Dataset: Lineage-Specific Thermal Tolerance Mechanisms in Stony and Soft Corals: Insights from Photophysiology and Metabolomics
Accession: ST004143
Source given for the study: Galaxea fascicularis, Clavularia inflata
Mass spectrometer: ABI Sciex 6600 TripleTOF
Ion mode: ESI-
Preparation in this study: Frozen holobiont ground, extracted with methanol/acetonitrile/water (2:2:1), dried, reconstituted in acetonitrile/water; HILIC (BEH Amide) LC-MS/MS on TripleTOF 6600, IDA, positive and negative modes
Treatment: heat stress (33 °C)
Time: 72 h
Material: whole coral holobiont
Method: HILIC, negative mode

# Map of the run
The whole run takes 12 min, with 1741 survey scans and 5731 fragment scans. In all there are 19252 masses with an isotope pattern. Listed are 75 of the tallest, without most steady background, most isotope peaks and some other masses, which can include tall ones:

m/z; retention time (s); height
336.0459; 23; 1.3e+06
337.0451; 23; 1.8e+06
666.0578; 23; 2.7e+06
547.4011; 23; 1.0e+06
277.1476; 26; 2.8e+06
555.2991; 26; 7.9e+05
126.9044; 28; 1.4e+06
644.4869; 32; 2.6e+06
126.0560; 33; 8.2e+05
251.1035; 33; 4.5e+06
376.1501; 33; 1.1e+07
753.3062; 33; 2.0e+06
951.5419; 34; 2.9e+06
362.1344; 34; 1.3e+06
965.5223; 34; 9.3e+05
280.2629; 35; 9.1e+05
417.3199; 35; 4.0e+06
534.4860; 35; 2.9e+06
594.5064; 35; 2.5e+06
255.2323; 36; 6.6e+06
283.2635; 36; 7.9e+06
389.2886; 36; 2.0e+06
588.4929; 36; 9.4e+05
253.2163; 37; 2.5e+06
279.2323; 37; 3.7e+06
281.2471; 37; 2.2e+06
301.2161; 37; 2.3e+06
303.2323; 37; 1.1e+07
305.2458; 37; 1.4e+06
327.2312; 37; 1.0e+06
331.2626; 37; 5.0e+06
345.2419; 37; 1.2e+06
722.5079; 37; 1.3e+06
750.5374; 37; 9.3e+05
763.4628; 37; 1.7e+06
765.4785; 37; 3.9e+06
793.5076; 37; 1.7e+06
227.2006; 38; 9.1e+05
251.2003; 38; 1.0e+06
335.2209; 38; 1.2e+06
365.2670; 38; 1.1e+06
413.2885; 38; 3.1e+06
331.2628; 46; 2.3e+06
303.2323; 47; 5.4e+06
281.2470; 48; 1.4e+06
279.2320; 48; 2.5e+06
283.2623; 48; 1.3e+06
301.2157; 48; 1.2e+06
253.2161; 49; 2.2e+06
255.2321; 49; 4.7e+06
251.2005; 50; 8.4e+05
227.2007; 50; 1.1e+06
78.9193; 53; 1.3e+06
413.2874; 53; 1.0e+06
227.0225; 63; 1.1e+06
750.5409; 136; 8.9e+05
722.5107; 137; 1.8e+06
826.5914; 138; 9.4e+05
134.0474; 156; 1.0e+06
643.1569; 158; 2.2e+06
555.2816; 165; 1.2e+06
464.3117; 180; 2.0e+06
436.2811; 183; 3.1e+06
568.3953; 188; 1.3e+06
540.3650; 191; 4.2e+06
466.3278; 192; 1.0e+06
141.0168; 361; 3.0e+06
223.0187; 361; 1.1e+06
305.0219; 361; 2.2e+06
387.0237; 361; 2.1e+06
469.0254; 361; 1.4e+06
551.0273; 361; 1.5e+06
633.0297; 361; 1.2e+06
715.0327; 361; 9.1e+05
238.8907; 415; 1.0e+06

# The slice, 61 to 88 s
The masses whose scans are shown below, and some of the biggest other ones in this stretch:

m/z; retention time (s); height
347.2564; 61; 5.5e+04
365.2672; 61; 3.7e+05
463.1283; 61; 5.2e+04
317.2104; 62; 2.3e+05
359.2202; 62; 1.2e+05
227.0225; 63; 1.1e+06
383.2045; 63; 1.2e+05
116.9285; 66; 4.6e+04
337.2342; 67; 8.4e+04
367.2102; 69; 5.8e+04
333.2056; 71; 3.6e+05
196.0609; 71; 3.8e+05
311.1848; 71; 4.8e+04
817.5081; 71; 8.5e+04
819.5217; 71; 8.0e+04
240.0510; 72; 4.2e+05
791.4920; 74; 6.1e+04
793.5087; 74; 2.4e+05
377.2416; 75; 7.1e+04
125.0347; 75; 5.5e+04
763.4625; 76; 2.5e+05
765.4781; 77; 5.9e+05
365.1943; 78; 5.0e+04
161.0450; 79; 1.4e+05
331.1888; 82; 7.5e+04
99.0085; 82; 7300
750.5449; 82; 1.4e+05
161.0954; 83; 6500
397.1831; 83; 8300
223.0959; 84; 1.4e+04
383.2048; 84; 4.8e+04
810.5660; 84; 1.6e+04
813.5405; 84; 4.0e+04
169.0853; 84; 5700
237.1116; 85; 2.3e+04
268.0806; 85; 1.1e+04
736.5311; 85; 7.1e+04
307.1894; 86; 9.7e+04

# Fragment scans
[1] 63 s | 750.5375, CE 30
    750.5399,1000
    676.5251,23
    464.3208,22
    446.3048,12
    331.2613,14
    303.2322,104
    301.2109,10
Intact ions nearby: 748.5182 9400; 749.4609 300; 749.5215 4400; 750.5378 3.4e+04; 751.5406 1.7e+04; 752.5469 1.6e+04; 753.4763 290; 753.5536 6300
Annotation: Probably PE O-38:5, C43H78NO7P, as [M-H]-. Estimated probability 0.90.
Fragment ions:
- 750.5399: precursor
- 446.3048: C23H45NO5P-
- 331.2613: C22H35O2-
- 303.2322: C20H31O2-

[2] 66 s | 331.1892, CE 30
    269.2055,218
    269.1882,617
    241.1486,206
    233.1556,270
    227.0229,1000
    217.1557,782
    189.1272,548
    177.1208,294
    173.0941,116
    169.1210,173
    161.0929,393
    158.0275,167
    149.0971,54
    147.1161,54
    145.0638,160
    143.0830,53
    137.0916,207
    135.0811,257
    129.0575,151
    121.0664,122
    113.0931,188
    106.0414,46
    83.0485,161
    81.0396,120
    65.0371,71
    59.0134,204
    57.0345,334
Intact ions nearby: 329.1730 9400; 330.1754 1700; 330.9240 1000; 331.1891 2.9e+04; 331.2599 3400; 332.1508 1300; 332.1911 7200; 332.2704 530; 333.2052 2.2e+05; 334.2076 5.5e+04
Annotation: Composition C20H27O4-; not identified further. Much of the strong signal is not assigned to this ion.

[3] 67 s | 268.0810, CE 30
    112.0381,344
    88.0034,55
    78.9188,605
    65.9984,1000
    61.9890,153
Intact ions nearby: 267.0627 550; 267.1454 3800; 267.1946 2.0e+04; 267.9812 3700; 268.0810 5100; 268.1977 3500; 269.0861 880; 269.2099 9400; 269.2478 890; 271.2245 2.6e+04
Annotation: Best ion formula, uncertain: C12H14NO6-. Another ion of the same compound would help confirm this. Estimated probability 0.62. The spectrum may be mixed.
Fragment ions:
- 88.0034: C2H2NO3- loss of C10H12O3
- 65.9984: C3NO-

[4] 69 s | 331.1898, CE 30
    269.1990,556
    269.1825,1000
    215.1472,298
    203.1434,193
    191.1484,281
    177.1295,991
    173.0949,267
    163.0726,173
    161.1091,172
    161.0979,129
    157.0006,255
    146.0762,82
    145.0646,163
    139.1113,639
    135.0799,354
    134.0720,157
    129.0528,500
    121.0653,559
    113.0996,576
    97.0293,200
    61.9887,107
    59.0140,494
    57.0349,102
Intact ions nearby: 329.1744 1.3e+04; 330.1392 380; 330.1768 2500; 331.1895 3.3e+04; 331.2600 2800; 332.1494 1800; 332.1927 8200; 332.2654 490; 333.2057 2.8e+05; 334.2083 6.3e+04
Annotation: Best ion formula, uncertain: C20H27O4-.

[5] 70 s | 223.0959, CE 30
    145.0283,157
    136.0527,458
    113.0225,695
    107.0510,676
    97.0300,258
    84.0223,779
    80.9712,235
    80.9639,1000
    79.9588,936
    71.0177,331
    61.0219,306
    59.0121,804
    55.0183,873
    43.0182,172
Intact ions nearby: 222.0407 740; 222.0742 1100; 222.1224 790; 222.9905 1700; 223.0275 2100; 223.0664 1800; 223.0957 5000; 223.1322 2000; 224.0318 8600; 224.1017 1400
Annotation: Best ion formula, uncertain: C12H15O4-. Much of the strong signal is not assigned to this ion. The spectrum may be mixed.

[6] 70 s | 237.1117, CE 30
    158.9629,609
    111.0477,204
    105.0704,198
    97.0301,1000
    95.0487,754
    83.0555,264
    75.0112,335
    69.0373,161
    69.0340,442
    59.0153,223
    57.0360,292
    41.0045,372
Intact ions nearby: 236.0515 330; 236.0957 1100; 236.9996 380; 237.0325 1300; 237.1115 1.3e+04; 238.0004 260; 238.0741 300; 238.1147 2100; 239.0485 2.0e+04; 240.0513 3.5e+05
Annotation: Best ion formula, uncertain: C13H17O4-. Estimated probability 0.81.
Fragment ions:
- 105.0704: C8H9- loss of C5H8O4
- 97.0301: C5H5O2- loss of C8H12O2
- 95.0487: C6H7O- loss of C7H10O3
- 69.0340: C4H5O- loss of C9H12O3
- 57.0360: C3H5O- loss of C10H12O3
- 41.0045: C2HO- loss of C11H16O3

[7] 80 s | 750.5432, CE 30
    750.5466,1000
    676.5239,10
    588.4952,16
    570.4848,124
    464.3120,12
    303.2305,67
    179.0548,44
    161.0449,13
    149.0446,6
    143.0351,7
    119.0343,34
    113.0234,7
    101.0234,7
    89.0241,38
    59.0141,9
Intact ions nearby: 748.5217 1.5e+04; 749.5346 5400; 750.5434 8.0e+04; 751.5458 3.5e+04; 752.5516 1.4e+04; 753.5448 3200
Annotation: Neutral losses: C6H10O5 to 588.4952, C6H12O6 to 570.4848. Formula candidates: C43H77NO7P- 0.65. The first would be C43H78NO7P as [M-H]-. Assuming C43H77NO7P-: fragment formulas: 464.3120 C23H47NO6P-, 303.2305 C20H31O2-, 143.0351 C6H7O4-, 119.0343 C4H7O4-, 113.0234 C5H5O3-, 101.0234 C4H5O3-, 89.0241 C3H5O3-, 59.0141 C2H3O2-.

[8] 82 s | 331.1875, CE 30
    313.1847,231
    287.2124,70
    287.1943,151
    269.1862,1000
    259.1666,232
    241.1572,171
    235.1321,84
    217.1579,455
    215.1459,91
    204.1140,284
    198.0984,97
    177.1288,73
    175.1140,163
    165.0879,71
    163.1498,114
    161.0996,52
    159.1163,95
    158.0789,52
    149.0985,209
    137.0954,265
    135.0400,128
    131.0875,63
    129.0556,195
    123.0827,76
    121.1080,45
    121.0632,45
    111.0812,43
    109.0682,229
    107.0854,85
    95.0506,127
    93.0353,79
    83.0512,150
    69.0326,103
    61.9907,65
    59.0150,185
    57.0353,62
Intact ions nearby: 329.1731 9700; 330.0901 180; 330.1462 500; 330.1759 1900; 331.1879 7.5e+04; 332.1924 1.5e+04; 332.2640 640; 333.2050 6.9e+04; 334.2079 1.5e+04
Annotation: Composition C20H27O4-; not identified further. This scan alone may not settle the call.

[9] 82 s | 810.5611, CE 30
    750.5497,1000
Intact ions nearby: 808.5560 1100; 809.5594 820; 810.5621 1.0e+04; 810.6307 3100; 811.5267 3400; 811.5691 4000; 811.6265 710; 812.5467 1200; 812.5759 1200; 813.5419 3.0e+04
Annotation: Likely formula C43H77NO9 ([M+CH3COO]-, ion C45H80NO11-). Estimated probability 0.79.
Fragment ions:
- 750.5497: C43H76NO9- loss of C2H4O2

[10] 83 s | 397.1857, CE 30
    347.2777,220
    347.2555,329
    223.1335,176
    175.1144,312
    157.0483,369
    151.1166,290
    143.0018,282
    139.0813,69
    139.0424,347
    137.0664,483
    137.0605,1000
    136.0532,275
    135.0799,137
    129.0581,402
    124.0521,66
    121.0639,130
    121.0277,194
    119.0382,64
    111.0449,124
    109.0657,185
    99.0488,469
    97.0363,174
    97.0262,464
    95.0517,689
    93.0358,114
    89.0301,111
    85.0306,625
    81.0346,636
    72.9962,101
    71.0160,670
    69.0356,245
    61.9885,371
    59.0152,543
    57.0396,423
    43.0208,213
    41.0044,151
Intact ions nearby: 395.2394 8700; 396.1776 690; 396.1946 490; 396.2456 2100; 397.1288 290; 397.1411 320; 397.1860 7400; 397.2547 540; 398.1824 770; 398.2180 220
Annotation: Best ion formula, uncertain: C20H29O8-.

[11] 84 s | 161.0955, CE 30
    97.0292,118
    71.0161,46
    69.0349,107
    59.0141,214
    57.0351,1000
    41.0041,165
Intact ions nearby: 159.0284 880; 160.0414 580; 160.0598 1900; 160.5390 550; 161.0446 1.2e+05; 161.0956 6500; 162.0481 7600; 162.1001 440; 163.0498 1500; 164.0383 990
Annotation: Best ion formula, uncertain: C11H13O-. Another ion of the same compound would help confirm this. Estimated probability 0.65. The spectrum may be mixed.
Fragment ions:
- 69.0349: C4H5O- loss of C7H8
- 57.0351: C3H5O- loss of C8H8
- 41.0041: C2HO- loss of C9H12

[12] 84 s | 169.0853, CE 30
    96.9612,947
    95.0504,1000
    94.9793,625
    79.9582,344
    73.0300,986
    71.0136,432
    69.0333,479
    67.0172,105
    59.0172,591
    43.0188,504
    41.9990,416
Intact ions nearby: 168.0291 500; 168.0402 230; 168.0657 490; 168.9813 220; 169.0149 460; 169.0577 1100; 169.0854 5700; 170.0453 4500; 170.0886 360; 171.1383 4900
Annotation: Best ion formula, uncertain: C9H13O3-. Estimated probability 0.68.
Fragment ions:
- 95.0504: C6H7O- loss of C3H6O2
- 73.0300: C3H5O2- loss of C6H8O
- 71.0136: C3H3O2- loss of C6H10O
- 69.0333: C4H5O- loss of C5H8O2
- 43.0188: C2H3O- loss of C7H10O2

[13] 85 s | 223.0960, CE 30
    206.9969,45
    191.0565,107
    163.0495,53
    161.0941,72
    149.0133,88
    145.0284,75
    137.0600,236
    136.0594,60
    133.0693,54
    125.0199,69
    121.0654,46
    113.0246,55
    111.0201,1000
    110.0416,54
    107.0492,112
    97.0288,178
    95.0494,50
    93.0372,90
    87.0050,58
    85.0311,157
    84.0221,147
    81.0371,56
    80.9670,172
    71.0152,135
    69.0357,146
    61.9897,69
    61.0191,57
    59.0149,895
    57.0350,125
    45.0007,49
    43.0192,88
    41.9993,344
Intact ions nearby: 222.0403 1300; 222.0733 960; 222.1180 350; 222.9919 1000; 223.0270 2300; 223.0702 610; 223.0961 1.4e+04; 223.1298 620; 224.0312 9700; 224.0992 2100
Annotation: Composition C12H15O4-; not identified further. This scan alone may not settle the call. Estimated probability 0.92.
Fragment ions:
- 145.0284: C9H5O2-
- 137.0600: C8H9O2- loss of C4H6O2
- 121.0654: C8H9O- loss of C4H6O3
- 107.0492: C7H7O- loss of C5H8O3
- 97.0288: C5H5O2- loss of C7H10O2
- 95.0494: C6H7O- loss of C6H8O3
- 71.0152: C3H3O2- loss of C9H12O2
- 69.0357: C4H5O- loss of C8H10O3
- 59.0149: C2H3O2- loss of C10H12O2
- 57.0350: C3H5O- loss of C9H10O3
- 43.0192: C2H3O- loss of C10H12O3

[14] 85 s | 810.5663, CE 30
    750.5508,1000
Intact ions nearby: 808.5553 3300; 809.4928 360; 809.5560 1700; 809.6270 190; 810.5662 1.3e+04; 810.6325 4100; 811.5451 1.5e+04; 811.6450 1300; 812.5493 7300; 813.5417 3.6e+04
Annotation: Likely formula C43H77NO9 ([M+CH3COO]-, ion C45H80NO11-). This scan alone may not settle the call. Estimated probability 0.74.
Fragment ions:
- 750.5508: C43H76NO9- loss of C2H4O2

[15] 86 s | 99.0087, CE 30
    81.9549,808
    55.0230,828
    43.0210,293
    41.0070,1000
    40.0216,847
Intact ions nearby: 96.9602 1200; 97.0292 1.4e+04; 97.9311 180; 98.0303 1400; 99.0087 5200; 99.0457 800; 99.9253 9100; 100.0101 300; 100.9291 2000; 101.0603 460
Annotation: Likely formula C4H4O3 ([M-H]-, ion C4H3O3-). Much of the strong signal is not assigned to this ion.

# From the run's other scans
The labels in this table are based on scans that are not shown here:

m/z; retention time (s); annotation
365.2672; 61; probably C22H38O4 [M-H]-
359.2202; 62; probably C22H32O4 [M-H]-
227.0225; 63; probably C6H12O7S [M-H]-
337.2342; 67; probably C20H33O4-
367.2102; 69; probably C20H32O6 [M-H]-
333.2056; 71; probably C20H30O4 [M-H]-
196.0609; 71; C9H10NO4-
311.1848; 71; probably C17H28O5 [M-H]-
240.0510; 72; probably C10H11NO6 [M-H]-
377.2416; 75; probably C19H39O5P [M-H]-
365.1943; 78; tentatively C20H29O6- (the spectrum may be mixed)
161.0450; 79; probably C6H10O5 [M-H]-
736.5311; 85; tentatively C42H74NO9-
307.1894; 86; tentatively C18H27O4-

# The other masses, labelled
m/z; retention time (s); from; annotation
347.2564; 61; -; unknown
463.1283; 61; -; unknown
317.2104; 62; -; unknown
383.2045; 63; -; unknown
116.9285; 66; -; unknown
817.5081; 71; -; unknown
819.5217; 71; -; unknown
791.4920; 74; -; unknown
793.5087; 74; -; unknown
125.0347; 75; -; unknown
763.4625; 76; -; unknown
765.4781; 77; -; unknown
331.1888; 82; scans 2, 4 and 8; probably C20H27O4- (the spectrum may be mixed)
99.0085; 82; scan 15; probably C4H4O3 [M-H]- (the spectrum may be mixed)
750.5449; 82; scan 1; likely PE O-38:5, C43H78NO7P [M-H]-
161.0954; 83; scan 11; tentatively C11H13O- (the spectrum may be mixed)
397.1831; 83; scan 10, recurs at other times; tentatively C20H29O8- (perhaps background, or a peak's tail)
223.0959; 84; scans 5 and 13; tentatively C12H15O4- (the spectrum may be mixed)
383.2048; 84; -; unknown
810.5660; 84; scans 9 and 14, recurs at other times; probably C43H77NO9 [M+CH3COO]- (perhaps background, or a peak's tail)
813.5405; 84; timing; probably [M+NO3]- of the molecule that gives 750.5449 (likely PE O-38:5)
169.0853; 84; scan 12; tentatively C9H13O3-
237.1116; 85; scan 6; tentatively C13H17O4-
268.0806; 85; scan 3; tentatively C12H14NO6- (the spectrum may be mixed)

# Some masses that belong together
- At 82 s, 2 masses probably come from one molecule, likely PE O-38:5 (C43H78NO7P): 750.5449 [M-H]- and 813.5405 [M+NO3]-.